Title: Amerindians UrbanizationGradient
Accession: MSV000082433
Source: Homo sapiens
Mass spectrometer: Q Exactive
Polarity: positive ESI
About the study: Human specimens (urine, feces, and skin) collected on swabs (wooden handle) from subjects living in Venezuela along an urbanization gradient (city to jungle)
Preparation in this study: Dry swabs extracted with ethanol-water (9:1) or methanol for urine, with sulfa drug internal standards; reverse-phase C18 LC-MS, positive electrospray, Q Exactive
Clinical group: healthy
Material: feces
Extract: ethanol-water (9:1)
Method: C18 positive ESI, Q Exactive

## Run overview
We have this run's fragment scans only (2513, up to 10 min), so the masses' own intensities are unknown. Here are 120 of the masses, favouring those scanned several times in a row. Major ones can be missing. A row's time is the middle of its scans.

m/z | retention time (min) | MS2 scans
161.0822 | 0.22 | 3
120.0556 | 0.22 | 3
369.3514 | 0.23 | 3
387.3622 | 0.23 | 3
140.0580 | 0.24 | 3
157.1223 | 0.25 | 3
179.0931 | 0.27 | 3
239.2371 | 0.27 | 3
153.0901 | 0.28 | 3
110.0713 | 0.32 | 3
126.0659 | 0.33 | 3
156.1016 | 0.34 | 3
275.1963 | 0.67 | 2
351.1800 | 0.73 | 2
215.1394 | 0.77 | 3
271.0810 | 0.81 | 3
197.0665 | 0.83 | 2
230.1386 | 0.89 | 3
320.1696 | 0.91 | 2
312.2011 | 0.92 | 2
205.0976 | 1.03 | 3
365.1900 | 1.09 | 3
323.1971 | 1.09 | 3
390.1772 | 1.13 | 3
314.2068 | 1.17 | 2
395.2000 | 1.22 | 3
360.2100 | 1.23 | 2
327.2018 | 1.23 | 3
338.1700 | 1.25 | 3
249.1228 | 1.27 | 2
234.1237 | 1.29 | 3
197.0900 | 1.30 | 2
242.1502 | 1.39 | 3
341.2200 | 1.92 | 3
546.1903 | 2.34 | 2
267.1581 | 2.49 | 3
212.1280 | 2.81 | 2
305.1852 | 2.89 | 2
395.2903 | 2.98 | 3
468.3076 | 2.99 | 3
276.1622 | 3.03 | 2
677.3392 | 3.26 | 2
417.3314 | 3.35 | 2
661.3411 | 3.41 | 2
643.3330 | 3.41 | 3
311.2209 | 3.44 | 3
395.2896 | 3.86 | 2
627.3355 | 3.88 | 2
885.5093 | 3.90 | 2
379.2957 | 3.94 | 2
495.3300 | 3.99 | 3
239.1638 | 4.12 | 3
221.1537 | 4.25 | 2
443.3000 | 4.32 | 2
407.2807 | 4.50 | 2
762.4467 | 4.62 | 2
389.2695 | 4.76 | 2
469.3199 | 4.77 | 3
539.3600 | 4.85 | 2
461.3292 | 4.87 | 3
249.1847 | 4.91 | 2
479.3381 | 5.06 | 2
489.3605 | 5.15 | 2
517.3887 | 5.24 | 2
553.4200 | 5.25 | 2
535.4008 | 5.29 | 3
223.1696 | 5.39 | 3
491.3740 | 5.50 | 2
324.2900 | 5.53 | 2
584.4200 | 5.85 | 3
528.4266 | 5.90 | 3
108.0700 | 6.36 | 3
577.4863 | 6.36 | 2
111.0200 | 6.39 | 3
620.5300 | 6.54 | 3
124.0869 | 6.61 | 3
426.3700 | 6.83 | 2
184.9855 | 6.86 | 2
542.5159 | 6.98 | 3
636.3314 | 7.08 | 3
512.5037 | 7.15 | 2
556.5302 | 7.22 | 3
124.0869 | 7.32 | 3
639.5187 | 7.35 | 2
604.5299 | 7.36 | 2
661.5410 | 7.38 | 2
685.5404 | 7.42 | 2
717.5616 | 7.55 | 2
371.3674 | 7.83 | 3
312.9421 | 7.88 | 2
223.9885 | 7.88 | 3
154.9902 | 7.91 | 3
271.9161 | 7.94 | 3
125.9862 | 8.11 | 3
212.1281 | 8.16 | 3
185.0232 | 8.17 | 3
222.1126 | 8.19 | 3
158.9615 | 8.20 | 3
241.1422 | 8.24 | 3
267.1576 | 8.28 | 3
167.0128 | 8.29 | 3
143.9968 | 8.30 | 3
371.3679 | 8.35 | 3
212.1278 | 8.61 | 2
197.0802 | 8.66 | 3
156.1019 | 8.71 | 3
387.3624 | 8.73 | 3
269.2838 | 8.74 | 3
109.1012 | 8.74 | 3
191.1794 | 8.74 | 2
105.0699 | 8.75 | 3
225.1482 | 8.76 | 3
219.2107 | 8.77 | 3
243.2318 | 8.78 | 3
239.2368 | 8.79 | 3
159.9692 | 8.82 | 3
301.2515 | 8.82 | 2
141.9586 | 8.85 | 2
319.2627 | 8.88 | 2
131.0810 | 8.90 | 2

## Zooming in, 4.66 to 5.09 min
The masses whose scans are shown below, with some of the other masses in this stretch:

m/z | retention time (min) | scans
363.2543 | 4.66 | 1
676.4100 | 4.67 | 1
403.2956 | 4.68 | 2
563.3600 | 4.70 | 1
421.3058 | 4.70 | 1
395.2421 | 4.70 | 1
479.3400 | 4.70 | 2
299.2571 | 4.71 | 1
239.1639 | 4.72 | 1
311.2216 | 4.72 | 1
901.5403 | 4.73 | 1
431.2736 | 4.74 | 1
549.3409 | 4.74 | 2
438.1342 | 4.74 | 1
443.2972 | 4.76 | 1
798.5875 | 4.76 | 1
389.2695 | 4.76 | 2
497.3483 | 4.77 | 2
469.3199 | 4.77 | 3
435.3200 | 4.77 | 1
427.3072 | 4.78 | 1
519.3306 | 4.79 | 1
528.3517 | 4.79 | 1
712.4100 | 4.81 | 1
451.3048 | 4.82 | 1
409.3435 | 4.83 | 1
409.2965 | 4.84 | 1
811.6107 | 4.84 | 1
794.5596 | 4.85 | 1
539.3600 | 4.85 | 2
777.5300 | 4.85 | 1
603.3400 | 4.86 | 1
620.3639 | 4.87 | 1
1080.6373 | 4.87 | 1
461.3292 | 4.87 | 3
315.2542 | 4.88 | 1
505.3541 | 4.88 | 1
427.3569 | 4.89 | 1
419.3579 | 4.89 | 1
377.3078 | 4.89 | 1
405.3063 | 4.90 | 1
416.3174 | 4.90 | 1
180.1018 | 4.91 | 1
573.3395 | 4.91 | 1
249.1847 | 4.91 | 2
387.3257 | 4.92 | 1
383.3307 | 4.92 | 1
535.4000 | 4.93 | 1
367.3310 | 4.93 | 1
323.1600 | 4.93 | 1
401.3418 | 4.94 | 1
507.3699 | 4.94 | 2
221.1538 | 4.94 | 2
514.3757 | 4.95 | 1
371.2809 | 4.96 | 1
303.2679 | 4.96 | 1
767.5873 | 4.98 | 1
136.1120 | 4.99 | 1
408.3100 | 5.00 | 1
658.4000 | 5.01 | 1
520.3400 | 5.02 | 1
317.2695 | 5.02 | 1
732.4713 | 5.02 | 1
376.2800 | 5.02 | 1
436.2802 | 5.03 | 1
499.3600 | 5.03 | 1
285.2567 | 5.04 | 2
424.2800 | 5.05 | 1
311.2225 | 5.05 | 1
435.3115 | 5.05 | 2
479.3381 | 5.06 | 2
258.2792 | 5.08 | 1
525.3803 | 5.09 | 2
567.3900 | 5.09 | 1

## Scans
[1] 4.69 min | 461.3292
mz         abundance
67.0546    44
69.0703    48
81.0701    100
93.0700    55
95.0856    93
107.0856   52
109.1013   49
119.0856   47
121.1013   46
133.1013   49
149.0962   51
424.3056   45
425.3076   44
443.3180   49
Ion formula C28H45O5+; adduct and structure open. Confidence 0.96.
Assigned peaks:
  443.3180 = C28H43O4+ (loss of H2O)
  425.3076 = C28H41O3+ (loss of 2 H2O)
  149.0962 = C10H13O+
  119.0856 = C9H11+
  109.1013 = C8H13+
  107.0856 = C8H11+
  95.0856 = C7H11+
  93.0700 = C7H9+
  81.0701 = C6H9+
  69.0703 = C5H9+
  67.0546 = C5H7+

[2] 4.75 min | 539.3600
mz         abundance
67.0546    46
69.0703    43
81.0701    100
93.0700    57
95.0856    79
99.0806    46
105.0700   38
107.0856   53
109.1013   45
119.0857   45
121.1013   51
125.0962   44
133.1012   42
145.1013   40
Ion formula C30H51O8+; adduct and structure open. This ion alone may not settle the call. Confidence 0.93.
Assigned peaks:
  145.1013 = C11H13+
  125.0962 = C8H13O+
  119.0857 = C9H11+
  109.1013 = C8H13+
  107.0856 = C8H11+
  105.0700 = C8H9+
  99.0806 = C6H11O+
  95.0856 = C7H11+
  93.0700 = C7H9+
  81.0701 = C6H9+
  69.0703 = C5H9+
  67.0546 = C5H7+

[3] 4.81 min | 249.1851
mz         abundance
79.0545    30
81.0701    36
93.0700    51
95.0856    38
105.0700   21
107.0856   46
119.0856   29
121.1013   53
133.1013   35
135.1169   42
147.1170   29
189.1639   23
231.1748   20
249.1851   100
Ion formula C16H25O2+; adduct and structure open. Confidence 1.00.
Assigned peaks:
  249.1851 = C16H25O2+ precursor
  231.1748 = C16H23O+ (loss of H2O)
  189.1639 = C14H21+ (loss of C2H4O2)
  147.1170 = C11H15+ (loss of C5H10O2)
  135.1169 = C10H15+ (loss of C6H10O2)
  119.0856 = C9H11+ (loss of C7H14O2)
  107.0856 = C8H11+ (loss of C8H14O2)
  105.0700 = C8H9+ (loss of C8H16O2)
  95.0856 = C7H11+ (loss of C9H14O2)
  93.0700 = C7H9+ (loss of C9H16O2)
  81.0701 = C6H9+ (loss of C10H16O2)
  79.0545 = C6H7+ (loss of C10H18O2)

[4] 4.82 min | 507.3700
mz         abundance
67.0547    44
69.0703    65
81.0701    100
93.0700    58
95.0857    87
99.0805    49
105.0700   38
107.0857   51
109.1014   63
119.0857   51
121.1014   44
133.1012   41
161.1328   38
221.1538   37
Ion formula C30H51O6+; adduct and structure open. Confidence 1.00.
Assigned peaks:
  221.1538 = C14H21O2+
  161.1328 = C12H17+
  119.0857 = C9H11+
  109.1014 = C8H13+
  107.0857 = C8H11+
  105.0700 = C8H9+
  99.0805 = C6H11O+
  95.0857 = C7H11+
  93.0700 = C7H9+
  81.0701 = C6H9+
  69.0703 = C5H9+
  67.0547 = C5H7+

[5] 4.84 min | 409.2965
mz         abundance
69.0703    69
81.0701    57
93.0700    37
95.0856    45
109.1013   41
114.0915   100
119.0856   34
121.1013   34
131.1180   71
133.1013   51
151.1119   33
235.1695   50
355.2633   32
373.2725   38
Ion formula probably C24H41O5+. Confidence 0.68.
Assigned peaks:
  373.2725 = C24H37O3+ (loss of 2 H2O)
  355.2633 = C24H35O2+ (loss of 3 H2O)
  235.1695 = C15H23O2+ (loss of C9H18O3)
  151.1119 = C10H15O+
  119.0856 = C9H11+
  109.1013 = C8H13+
  95.0856 = C7H11+
  93.0700 = C7H9+
  81.0701 = C6H9+
  69.0703 = C5H9+

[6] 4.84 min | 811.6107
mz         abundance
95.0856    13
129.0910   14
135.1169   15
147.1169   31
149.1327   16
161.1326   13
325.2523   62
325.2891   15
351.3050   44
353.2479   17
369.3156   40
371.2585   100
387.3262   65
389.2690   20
By mass alone: 161.1326 C12H17+, 149.1327 C11H17+, 147.1169 C11H15+, 135.1169 C10H15+, 95.0856 C7H11+.

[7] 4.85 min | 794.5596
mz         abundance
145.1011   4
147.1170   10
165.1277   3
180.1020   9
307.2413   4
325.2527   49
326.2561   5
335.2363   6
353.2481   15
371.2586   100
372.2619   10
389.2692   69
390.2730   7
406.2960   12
C48H76NO8+; most likely C24H36O4 as [2M+NH4]+. No structure assigned. This ion alone may not settle the call. Confidence 0.76.
Assigned peaks:
  406.2960 = C24H40NO4+
  389.2692 = C24H37O4+
  371.2586 = C24H35O3+
  353.2481 = C24H33O2+
  335.2363 = C24H31O+
  325.2527 = C23H33O+
  180.1020 = C10H14NO2+
  147.1170 = C11H15+
  145.1011 = C11H13+

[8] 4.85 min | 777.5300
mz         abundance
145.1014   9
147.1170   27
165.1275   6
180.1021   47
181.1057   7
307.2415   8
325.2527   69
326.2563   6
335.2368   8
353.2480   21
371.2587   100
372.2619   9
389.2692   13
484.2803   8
Elutes with scan 7, and together they fit one molecule, C24H36O4, as [2M+NH4]+ there and [2M+H]+ here. So this ion is probably C48H73O8+.
Assigned peaks:
  389.2692 = C24H37O4+
  371.2587 = C24H35O3+
  353.2480 = C24H33O2+
  335.2368 = C24H31O+
  325.2527 = C23H33O+
  307.2415 = C23H31+
  165.1275 = C11H17O+
  147.1170 = C11H15+
  145.1014 = C11H13+

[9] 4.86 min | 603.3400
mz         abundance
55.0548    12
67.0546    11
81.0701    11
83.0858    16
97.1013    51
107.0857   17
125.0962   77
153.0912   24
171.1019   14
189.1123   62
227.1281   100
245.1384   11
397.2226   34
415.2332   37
Ion formula probably C30H51O12+.
Assigned peaks:
  415.2332 = C21H35O8+ (loss of C9H16O4)
  397.2226 = C21H33O7+
  245.1384 = C12H21O5+
  227.1281 = C12H19O4+
  189.1123 = C9H17O4+
  171.1019 = C9H15O3+
  153.0912 = C9H13O2+
  125.0962 = C8H13O+
  107.0857 = C8H11+
  97.1013 = C7H13+
  83.0858 = C6H11+
  81.0701 = C6H9+
  67.0546 = C5H7+
  55.0548 = C4H7+

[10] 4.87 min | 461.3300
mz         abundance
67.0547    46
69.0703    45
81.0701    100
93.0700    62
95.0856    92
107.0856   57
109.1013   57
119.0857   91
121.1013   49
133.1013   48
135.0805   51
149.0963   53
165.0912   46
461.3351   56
By mass alone: 119.0857 C9H11+, 109.1013 C8H13+, 107.0856 C8H11+, 95.0856 C7H11+, 93.0700 C7H9+, 81.0701 C6H9+, 69.0703 C5H9+, 67.0547 C5H7+. Ranked ion formulas (unconfirmed): C25H49O5S+ 0.37.

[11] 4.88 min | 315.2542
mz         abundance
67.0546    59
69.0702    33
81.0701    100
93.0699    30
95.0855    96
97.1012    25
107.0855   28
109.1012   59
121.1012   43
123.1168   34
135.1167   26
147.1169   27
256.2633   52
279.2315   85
A weak lead: FA 18:1;O2, C18H34O4, [M+H]+. Confidence 0.54.
Assigned peaks:
  279.2315 = C18H31O2+ (loss of 2 H2O)
  147.1169 = C11H15+
  135.1167 = C10H15+
  123.1168 = C9H15+ (loss of C9H20O4)
  109.1012 = C8H13+
  107.0855 = C8H11+
  97.1012 = C7H13+
  95.0855 = C7H11+
  93.0699 = C7H9+
  81.0701 = C6H9+
  69.0702 = C5H9+
  67.0546 = C5H7+

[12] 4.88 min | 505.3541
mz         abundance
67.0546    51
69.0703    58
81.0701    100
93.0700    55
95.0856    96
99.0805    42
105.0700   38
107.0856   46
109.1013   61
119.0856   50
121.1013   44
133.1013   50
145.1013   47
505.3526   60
Ion formula C30H49O6+; adduct and structure open. Confidence 1.00.
Assigned peaks:
  505.3526 = C30H49O6+ precursor
  145.1013 = C11H13+
  119.0856 = C9H11+
  109.1013 = C8H13+
  107.0856 = C8H11+
  105.0700 = C8H9+
  99.0805 = C6H11O+
  95.0856 = C7H11+
  93.0700 = C7H9+
  81.0701 = C6H9+
  69.0703 = C5H9+
  67.0546 = C5H7+

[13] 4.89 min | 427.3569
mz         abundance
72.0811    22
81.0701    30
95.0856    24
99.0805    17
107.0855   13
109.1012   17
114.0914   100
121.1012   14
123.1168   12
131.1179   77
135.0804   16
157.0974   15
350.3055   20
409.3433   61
Ion formula probably C29H47O2+.

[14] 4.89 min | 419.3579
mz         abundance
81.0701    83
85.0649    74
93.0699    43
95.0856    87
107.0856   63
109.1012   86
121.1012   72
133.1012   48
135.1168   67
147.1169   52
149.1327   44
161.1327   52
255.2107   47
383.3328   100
By mass alone: 161.1327 C12H17+, 149.1327 C11H17+, 147.1169 C11H15+, 135.1168 C10H15+, 109.1012 C8H13+, 107.0856 C8H11+, 95.0856 C7H11+, 93.0699 C7H9+, 81.0701 C6H9+.

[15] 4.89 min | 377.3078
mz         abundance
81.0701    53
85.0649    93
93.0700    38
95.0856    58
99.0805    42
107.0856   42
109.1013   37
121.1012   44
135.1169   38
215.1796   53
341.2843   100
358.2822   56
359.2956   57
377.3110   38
Ion formula C24H41O3+; adduct and structure open. Confidence 1.00.
Assigned peaks:
  359.2956 = C24H39O2+ (loss of H2O)
  341.2843 = C24H37O+ (loss of 2 H2O)
  215.1796 = C16H23+ (loss of C8H18O3)
  135.1169 = C10H15+
  109.1013 = C8H13+
  107.0856 = C8H11+
  99.0805 = C6H11O+
  95.0856 = C7H11+
  93.0700 = C7H9+
  85.0649 = C5H9O+
  81.0701 = C6H9+
Possible structures for C24H40O3 [M+H]+ (probability):
  0.15 CC(CCCO)C1CCC2=C3CCC4CC(O)CCC4(C)C3CC(O)C21C
  0.85 something else

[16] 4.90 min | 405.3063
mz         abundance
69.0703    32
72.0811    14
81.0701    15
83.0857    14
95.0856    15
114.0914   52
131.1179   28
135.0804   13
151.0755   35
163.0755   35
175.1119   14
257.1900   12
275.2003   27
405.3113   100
By mass alone: 95.0856 C7H11+, 83.0857 C6H11+, 81.0701 C6H9+, 72.0811 C4H10N+, 69.0703 C5H9+. Ranked ion formulas (unconfirmed): C19H41N4O5+ 0.10.

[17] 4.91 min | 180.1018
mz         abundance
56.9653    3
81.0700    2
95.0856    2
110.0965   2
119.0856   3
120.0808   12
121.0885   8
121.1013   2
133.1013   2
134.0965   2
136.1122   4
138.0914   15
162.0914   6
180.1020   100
Ion formula C10H14NO2+; adduct and structure open. Confidence 0.99.
Assigned peaks:
  180.1020 = C10H14NO2+ precursor
  162.0914 = C10H12NO+ (loss of H2O)
  138.0914 = C8H12NO+ (loss of C2H2O)
  136.1122 = C9H14N+ (loss of CO2)
  134.0965 = C9H12N+ (loss of CH2O2)
  120.0808 = C8H10N+ (loss of C2H4O2)
  119.0856 = C9H11+ (loss of CH3NO2)
  110.0965 = C7H12N+ (loss of C3H2O2)
  95.0856 = C7H11+ (loss of C3H3NO2)
  81.0700 = C6H9+ (loss of C4H5NO2)

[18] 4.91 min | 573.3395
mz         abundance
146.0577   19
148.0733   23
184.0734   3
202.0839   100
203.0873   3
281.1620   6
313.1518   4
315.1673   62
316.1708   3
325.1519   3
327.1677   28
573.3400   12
Ion formula probably C31H50NaO8+. This ion alone may not settle the call. Confidence 0.87.

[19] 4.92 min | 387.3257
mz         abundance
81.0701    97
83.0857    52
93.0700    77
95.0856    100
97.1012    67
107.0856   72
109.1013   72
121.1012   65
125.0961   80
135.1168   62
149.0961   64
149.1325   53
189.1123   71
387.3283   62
Ion formula C26H43O2+; adduct and structure open. Confidence 1.00.
Assigned peaks:
  387.3283 = C26H43O2+ precursor
  149.1325 = C11H17+
  149.0961 = C10H13O+
  135.1168 = C10H15+
  125.0961 = C8H13O+
  109.1013 = C8H13+
  107.0856 = C8H11+
  97.1012 = C7H13+
  95.0856 = C7H11+
  93.0700 = C7H9+
  83.0857 = C6H11+
  81.0701 = C6H9+

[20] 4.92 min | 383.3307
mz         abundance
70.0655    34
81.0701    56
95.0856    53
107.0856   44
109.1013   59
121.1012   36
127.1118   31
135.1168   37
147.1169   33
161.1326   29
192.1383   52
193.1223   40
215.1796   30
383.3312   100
By mass alone: 161.1326 C12H17+, 147.1169 C11H15+, 135.1168 C10H15+, 109.1013 C8H13+, 107.0856 C8H11+, 95.0856 C7H11+, 81.0701 C6H9+, 70.0655 C4H8N+. Possible markers: 70.0655 (proline immonium).

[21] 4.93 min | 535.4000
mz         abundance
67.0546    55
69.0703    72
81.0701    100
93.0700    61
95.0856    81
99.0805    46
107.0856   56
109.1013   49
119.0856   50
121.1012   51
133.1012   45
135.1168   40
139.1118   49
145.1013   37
C32H55O6+; most likely C32H54O6 as [M+H]+. No structure assigned. Confidence 0.73.
Assigned peaks:
  145.1013 = C11H13+
  139.1118 = C9H15O+
  135.1168 = C10H15+
  119.0856 = C9H11+
  109.1013 = C8H13+
  107.0856 = C8H11+
  99.0805 = C6H11O+
  95.0856 = C7H11+
  93.0700 = C7H9+
  81.0701 = C6H9+
  69.0703 = C5H9+
  67.0546 = C5H7+
Possible structures for C32H54O6 [M+H]+ (probability):
  0.21 C=CC=CC(C)C1OC(=O)CCC=CC(C)C(O)CC(O)C=CC(C)C(O)C(C)CC(C)CCC(O)C1C
  0.03 C=CC=CC(C)C(O)C(C)C1CCC(C)CC(C)C(O)C(C)C=CC(O)CC(O)C(C)C=CCCC(=O)O1
  0.76 something else

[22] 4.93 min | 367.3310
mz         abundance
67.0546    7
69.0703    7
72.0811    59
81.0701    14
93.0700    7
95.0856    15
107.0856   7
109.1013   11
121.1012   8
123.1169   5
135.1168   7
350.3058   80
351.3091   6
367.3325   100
A weak lead: FA 18:2;O amide of putrescine, C22H42N2O2, [M+H]+. Confidence 0.68.
Assigned peaks:
  367.3325 = C22H43N2O2+ precursor
  350.3058 = C22H40NO2+ (loss of NH3)
  135.1168 = C10H15+
  123.1169 = C9H15+
  109.1013 = C8H13+
  107.0856 = C8H11+
  95.0856 = C7H11+
  93.0700 = C7H9+
  81.0701 = C6H9+
  72.0811 = C4H10N+
  69.0703 = C5H9+
  67.0546 = C5H7+

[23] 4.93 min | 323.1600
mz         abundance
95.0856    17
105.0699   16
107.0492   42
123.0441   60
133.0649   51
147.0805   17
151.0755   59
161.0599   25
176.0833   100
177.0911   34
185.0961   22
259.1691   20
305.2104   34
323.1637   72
By mass alone: 105.0699 C8H9+, 95.0856 C7H11+. Ranked ion formulas (unconfirmed): C16H23N2O5+ 0.28.

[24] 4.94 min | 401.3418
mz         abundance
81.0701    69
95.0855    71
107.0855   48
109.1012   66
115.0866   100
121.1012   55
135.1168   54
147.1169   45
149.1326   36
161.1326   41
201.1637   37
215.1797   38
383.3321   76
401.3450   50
Precursor loses H2O to 383.3321. By mass alone: 161.1326 C12H17+, 149.1326 C11H17+, 147.1169 C11H15+, 135.1168 C10H15+, 115.0866 C5H11N2O+, 109.1012 C8H13+, 107.0855 C8H11+, 95.0855 C7H11+, 81.0701 C6H9+.

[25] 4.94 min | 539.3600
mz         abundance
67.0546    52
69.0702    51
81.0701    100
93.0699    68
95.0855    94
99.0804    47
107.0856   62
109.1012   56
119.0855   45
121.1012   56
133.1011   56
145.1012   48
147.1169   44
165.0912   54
Ion formula probably C30H51O8+. This ion alone may not settle the call. Confidence 0.55.
Assigned peaks:
  165.0912 = C10H13O2+
  147.1169 = C11H15+
  145.1012 = C11H13+
  119.0855 = C9H11+
  109.1012 = C8H13+
  107.0856 = C8H11+
  99.0804 = C6H11O+
  95.0855 = C7H11+
  93.0699 = C7H9+
  81.0701 = C6H9+
  69.0702 = C5H9+
  67.0546 = C5H7+

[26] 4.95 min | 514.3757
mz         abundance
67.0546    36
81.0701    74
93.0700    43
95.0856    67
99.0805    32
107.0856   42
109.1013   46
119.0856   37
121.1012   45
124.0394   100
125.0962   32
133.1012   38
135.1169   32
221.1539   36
By mass alone: 135.1169 C10H15+, 119.0856 C9H11+, 109.1013 C8H13+, 107.0856 C8H11+, 95.0856 C7H11+, 93.0700 C7H9+, 81.0701 C6H9+, 67.0546 C5H7+.

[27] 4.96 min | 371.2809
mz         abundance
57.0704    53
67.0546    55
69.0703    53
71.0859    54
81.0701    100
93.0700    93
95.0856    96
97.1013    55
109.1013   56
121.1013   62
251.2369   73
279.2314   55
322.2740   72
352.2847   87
By mass alone: 109.1013 C8H13+, 97.1013 C7H13+, 95.0856 C7H11+, 93.0700 C7H9+, 81.0701 C6H9+, 71.0859 C5H11+, 69.0703 C5H9+, 67.0546 C5H7+, 57.0704 C4H9+. Ranked ion formulas (unconfirmed): C22H35N4O+ 0.12.

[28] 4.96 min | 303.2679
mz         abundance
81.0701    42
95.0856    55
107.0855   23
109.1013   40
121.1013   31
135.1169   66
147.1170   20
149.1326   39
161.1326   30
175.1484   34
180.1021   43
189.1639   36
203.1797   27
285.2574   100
Ion formula C21H35O+; adduct and structure open. Confidence 1.00.
Assigned peaks:
  285.2574 = C21H33+ (loss of H2O)
  203.1797 = C15H23+ (loss of C6H12O)
  189.1639 = C14H21+ (loss of C7H14O)
  175.1484 = C13H19+ (loss of C8H16O)
  161.1326 = C12H17+ (loss of C9H18O)
  149.1326 = C11H17+ (loss of C10H18O)
  147.1170 = C11H15+ (loss of C10H20O)
  135.1169 = C10H15+ (loss of C11H20O)
  109.1013 = C8H13+ (loss of C13H22O)
  107.0855 = C8H11+ (loss of C13H24O)
  95.0856 = C7H11+
  81.0701 = C6H9+
Possible structures (probability):
  0.11 pregnanediol, CC(O)C1CCC2C3CCC4CC(O)CCC4(C)C3CCC12C as [M+H-H2O]+
  0.08 5alpha-Pregnan-20-one, CC(=O)C1CCC2C3CCC4CCCCC4(C)C3CCC12C as [M+H]+
  0.06 CC12CCCCC1=CCC1C2CCC2(C)C(CCO)CCC12 as [M+H]+
  0.04 3beta-Hydroxypregn-5-ene, CCC1CCC2C3CC=C4CC(O)CCC4(C)C3CCC12C as [M+H]+
  0.71 something else

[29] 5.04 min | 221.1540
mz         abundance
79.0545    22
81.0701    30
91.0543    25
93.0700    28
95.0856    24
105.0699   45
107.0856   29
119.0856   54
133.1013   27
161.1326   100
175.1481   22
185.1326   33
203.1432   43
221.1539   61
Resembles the [M+H-H2O]+ spectrum of Walleminone (C=C1CC(O)C(O)C(C)C(=O)CC2C1CC2(C)C, m/z 235.1693); the precursor differs by -CH2. That gives C14H21O2+. Treat the relationship as a lead only.
Assigned peaks:
  221.1539 = C14H21O2+ precursor
  203.1432 = C14H19O+ (loss of H2O)
  185.1326 = C14H17+ (loss of 2 H2O)
  175.1481 = C13H19+ (loss of CH2O2)
  161.1326 = C12H17+ (loss of C2H4O2)
  119.0856 = C9H11+ (loss of C5H10O2)
  107.0856 = C8H11+ (loss of C6H10O2)
  105.0699 = C8H9+ (loss of C6H12O2)
  95.0856 = C7H11+ (loss of C7H10O2)
  93.0700 = C7H9+ (loss of C7H12O2)
  91.0543 = C7H7+ (loss of C7H14O2)
  81.0701 = C6H9+ (loss of C8H12O2)
  79.0545 = C6H7+ (loss of C8H14O2)

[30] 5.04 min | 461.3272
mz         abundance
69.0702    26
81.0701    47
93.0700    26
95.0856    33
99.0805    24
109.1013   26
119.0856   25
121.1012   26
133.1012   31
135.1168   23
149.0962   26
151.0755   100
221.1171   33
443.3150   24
C28H45O5+; most likely C28H44O5 as [M+H]+. No structure assigned. Confidence 0.75. Likely class: Prenol lipids.
Assigned peaks:
  443.3150 = C28H43O4+ (loss of H2O)
  221.1171 = C13H17O3+
  151.0755 = C9H11O2+
  149.0962 = C10H13O+
  135.1168 = C10H15+
  119.0856 = C9H11+
  109.1013 = C8H13+
  99.0805 = C6H11O+
  95.0856 = C7H11+
  93.0700 = C7H9+
  81.0701 = C6H9+
  69.0702 = C5H9+

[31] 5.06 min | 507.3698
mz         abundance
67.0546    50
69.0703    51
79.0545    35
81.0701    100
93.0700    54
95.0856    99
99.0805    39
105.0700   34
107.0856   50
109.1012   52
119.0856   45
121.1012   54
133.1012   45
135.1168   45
Ion formula C30H51O6+; adduct and structure open. Confidence 1.00.
Assigned peaks:
  135.1168 = C10H15+
  119.0856 = C9H11+
  109.1012 = C8H13+
  107.0856 = C8H11+
  105.0700 = C8H9+
  99.0805 = C6H11O+
  95.0856 = C7H11+
  93.0700 = C7H9+
  81.0701 = C6H9+
  79.0545 = C6H7+
  69.0703 = C5H9+
  67.0546 = C5H7+

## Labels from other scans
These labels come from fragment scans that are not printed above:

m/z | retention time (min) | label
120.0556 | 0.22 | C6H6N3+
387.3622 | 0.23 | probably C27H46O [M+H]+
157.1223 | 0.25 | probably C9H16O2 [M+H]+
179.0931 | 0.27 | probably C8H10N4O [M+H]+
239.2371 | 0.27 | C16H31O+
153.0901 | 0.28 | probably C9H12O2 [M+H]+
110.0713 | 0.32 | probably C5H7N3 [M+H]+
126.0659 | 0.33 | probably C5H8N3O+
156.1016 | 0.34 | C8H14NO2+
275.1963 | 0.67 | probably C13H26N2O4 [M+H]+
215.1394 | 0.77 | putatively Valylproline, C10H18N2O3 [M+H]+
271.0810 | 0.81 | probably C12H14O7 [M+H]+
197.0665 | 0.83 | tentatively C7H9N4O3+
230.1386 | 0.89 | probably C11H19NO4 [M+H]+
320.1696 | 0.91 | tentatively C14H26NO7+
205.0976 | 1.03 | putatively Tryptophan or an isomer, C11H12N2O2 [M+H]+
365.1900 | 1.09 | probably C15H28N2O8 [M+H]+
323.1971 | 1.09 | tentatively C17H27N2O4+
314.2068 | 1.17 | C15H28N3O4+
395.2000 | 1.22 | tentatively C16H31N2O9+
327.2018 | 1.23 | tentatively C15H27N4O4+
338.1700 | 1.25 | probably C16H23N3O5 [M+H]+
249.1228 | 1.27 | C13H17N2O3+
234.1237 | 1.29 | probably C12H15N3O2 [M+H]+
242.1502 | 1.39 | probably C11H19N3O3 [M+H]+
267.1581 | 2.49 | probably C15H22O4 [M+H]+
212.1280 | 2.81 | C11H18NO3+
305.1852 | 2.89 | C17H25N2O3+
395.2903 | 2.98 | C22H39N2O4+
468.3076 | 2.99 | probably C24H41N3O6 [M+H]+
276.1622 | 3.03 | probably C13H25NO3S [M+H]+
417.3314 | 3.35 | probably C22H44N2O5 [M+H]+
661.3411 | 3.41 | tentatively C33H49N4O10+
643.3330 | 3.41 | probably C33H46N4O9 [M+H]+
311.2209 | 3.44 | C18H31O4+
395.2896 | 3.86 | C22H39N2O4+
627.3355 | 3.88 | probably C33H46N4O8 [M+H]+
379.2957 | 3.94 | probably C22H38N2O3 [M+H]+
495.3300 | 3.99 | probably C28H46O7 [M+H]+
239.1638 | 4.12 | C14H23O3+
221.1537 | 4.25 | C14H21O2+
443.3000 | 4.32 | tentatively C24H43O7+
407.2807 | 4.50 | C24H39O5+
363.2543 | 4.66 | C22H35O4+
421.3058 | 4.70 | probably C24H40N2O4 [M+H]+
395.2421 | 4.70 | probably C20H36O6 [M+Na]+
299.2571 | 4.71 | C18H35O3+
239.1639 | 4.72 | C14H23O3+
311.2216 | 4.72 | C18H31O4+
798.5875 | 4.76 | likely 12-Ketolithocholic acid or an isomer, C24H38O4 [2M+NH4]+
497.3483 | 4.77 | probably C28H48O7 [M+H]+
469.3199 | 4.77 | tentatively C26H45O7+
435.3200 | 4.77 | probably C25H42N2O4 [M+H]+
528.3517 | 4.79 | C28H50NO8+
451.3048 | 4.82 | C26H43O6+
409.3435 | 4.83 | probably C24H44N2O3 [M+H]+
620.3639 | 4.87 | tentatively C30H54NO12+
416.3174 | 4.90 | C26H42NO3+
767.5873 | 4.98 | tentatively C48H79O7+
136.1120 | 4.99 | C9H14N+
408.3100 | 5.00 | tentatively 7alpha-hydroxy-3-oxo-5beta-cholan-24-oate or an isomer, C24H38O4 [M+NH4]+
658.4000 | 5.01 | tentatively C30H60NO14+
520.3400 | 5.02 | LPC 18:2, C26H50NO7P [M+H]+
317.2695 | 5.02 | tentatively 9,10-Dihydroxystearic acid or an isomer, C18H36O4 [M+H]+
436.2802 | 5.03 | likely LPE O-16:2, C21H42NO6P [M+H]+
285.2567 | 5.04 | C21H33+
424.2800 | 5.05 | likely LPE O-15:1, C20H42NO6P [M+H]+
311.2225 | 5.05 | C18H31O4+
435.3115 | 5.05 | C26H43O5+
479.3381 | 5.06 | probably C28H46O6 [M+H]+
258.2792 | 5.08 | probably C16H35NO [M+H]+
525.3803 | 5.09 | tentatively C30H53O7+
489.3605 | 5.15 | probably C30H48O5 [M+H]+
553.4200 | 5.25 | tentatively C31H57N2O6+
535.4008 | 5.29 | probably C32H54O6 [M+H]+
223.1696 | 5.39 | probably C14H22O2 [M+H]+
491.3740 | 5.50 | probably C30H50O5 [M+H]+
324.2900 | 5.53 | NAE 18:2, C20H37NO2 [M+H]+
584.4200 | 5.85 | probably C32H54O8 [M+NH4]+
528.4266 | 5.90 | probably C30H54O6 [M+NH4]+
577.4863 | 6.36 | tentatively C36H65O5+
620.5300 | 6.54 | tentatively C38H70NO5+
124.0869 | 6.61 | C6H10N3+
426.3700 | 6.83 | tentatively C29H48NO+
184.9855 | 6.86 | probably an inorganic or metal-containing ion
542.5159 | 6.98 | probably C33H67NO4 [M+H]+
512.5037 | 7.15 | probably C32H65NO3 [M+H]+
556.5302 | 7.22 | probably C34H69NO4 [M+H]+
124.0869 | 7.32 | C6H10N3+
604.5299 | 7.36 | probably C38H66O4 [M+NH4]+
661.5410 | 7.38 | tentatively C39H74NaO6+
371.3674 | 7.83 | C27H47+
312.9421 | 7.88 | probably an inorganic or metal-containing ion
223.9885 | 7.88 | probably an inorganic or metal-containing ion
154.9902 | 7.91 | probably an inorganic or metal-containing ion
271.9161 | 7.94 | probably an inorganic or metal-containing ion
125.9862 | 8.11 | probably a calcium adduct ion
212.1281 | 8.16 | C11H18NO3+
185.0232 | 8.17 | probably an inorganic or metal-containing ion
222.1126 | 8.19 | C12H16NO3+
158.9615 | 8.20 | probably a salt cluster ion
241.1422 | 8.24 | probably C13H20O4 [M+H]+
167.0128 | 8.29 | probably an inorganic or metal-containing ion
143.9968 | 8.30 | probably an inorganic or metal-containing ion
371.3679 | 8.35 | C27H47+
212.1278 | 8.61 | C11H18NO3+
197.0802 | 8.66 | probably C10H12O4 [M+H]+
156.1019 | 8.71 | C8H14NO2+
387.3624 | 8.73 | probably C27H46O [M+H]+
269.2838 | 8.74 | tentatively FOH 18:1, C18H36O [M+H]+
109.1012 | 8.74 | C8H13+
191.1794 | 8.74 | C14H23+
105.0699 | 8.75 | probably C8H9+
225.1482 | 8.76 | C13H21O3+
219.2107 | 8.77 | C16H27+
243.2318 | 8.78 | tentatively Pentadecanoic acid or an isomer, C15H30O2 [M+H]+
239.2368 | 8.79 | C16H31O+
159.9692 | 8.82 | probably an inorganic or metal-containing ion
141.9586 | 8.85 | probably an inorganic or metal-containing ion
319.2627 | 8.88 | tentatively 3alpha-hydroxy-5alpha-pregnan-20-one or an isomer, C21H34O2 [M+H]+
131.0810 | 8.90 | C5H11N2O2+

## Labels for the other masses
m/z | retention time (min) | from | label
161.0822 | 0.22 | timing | probably [M+H-H2O]+ of the molecule that gives 179.0931 (C8H10N4O)
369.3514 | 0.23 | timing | probably [M+H-H2O]+ of the molecule that gives 387.3622 (C27H46O)
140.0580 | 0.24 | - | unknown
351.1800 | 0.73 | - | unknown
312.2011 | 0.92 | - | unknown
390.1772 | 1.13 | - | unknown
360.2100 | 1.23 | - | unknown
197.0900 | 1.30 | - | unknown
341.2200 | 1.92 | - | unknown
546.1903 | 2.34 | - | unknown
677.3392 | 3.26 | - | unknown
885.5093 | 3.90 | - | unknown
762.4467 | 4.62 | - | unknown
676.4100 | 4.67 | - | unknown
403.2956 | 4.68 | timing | probably [M+H-H2O]+ of the molecule that gives 421.3058 (C24H40N2O4)
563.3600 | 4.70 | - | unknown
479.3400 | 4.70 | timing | probably [M+H-H2O]+ of the molecule that gives 497.3483 (C28H48O7)
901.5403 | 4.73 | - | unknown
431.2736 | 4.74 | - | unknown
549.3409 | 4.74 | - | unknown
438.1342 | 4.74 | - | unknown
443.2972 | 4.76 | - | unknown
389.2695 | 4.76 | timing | probably [M+H]+ of the molecule that gives 794.5596 (C24H36O4)
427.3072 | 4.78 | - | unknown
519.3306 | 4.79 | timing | probably [M+Na]+ of the molecule that gives 497.3483 (C28H48O7)
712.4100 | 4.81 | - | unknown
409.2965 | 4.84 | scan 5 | tentatively C24H41O5+
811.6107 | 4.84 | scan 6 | unknown
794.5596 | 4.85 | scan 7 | probably C24H36O4 [2M+NH4]+
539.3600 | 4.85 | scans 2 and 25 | probably C30H51O8+
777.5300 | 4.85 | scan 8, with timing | probably [2M+H]+ of the molecule that gives 794.5596 (C24H36O4)
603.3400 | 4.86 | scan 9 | tentatively C30H51O12+
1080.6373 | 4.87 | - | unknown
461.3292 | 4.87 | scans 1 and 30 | probably C28H44O5 [M+H]+
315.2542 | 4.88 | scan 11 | tentatively FA 18:1;O2, C18H34O4 [M+H]+
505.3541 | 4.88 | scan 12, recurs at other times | C30H49O6+ (perhaps background, or a peak's tail)
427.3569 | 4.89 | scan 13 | tentatively C29H47O2+
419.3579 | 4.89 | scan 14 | unknown
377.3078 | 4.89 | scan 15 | C24H41O3+
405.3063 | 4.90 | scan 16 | unknown
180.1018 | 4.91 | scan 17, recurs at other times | C10H14NO2+ (perhaps background, or a peak's tail)
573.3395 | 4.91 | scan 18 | tentatively C31H50NaO8+
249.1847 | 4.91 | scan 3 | C16H25O2+
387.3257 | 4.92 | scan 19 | C26H43O2+
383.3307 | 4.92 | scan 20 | unknown
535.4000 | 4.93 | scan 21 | probably C32H54O6 [M+H]+
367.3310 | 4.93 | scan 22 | tentatively FA 18:2;O amide of putrescine, C22H42N2O2 [M+H]+
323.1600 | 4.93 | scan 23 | unknown
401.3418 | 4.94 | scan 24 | unknown
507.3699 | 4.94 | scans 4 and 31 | C30H51O6+
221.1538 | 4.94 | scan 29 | C14H21O2+
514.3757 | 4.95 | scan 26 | unknown
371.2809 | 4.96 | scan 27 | unknown
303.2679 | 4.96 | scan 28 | C21H35O+
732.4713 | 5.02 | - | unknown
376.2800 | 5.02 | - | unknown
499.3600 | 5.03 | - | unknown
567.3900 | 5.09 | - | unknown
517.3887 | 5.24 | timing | probably [M+H-H2O]+ of the molecule that gives 535.4008 (C32H54O6)
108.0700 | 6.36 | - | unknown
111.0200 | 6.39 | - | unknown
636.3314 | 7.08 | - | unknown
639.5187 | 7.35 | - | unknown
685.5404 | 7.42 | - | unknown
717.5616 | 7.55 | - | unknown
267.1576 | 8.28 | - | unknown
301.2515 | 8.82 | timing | probably [M+H-H2O]+ of the molecule that gives 319.2627 (tentatively 3alpha-hydroxy-5alpha-pregnan-20-one or an isomer)

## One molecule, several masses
- At 0.23 min, 2 masses probably come from one molecule, C27H46O: 387.3622 [M+H]+ and 369.3514 [M+H-H2O]+.
- At 0.27 min, 2 masses probably come from one molecule, C8H10N4O: 179.0931 [M+H]+ and 161.0822 [M+H-H2O]+.
- At 4.70 min, 2 masses probably come from one molecule, C24H40N2O4: 421.3058 [M+H]+ and 403.2956 [M+H-H2O]+.
- At 4.77 min, 3 masses probably come from one molecule, C28H48O7: 497.3483 [M+H]+, 519.3306 [M+Na]+ and 479.3400 [M+H-H2O]+.
- At 4.85 min, 3 masses probably come from one molecule, C24H36O4: 794.5596 [2M+NH4]+, 389.2695 [M+H]+ and 777.5300 [2M+H]+.
- At 5.29 min, 2 masses probably come from one molecule, C32H54O6: 535.4008 [M+H]+ and 517.3887 [M+H-H2O]+.
- At 8.88 min, 2 masses probably come from one molecule, tentatively 3alpha-hydroxy-5alpha-pregnan-20-one or an isomer (C21H34O2): 319.2627 [M+H]+ and 301.2515 [M+H-H2O]+.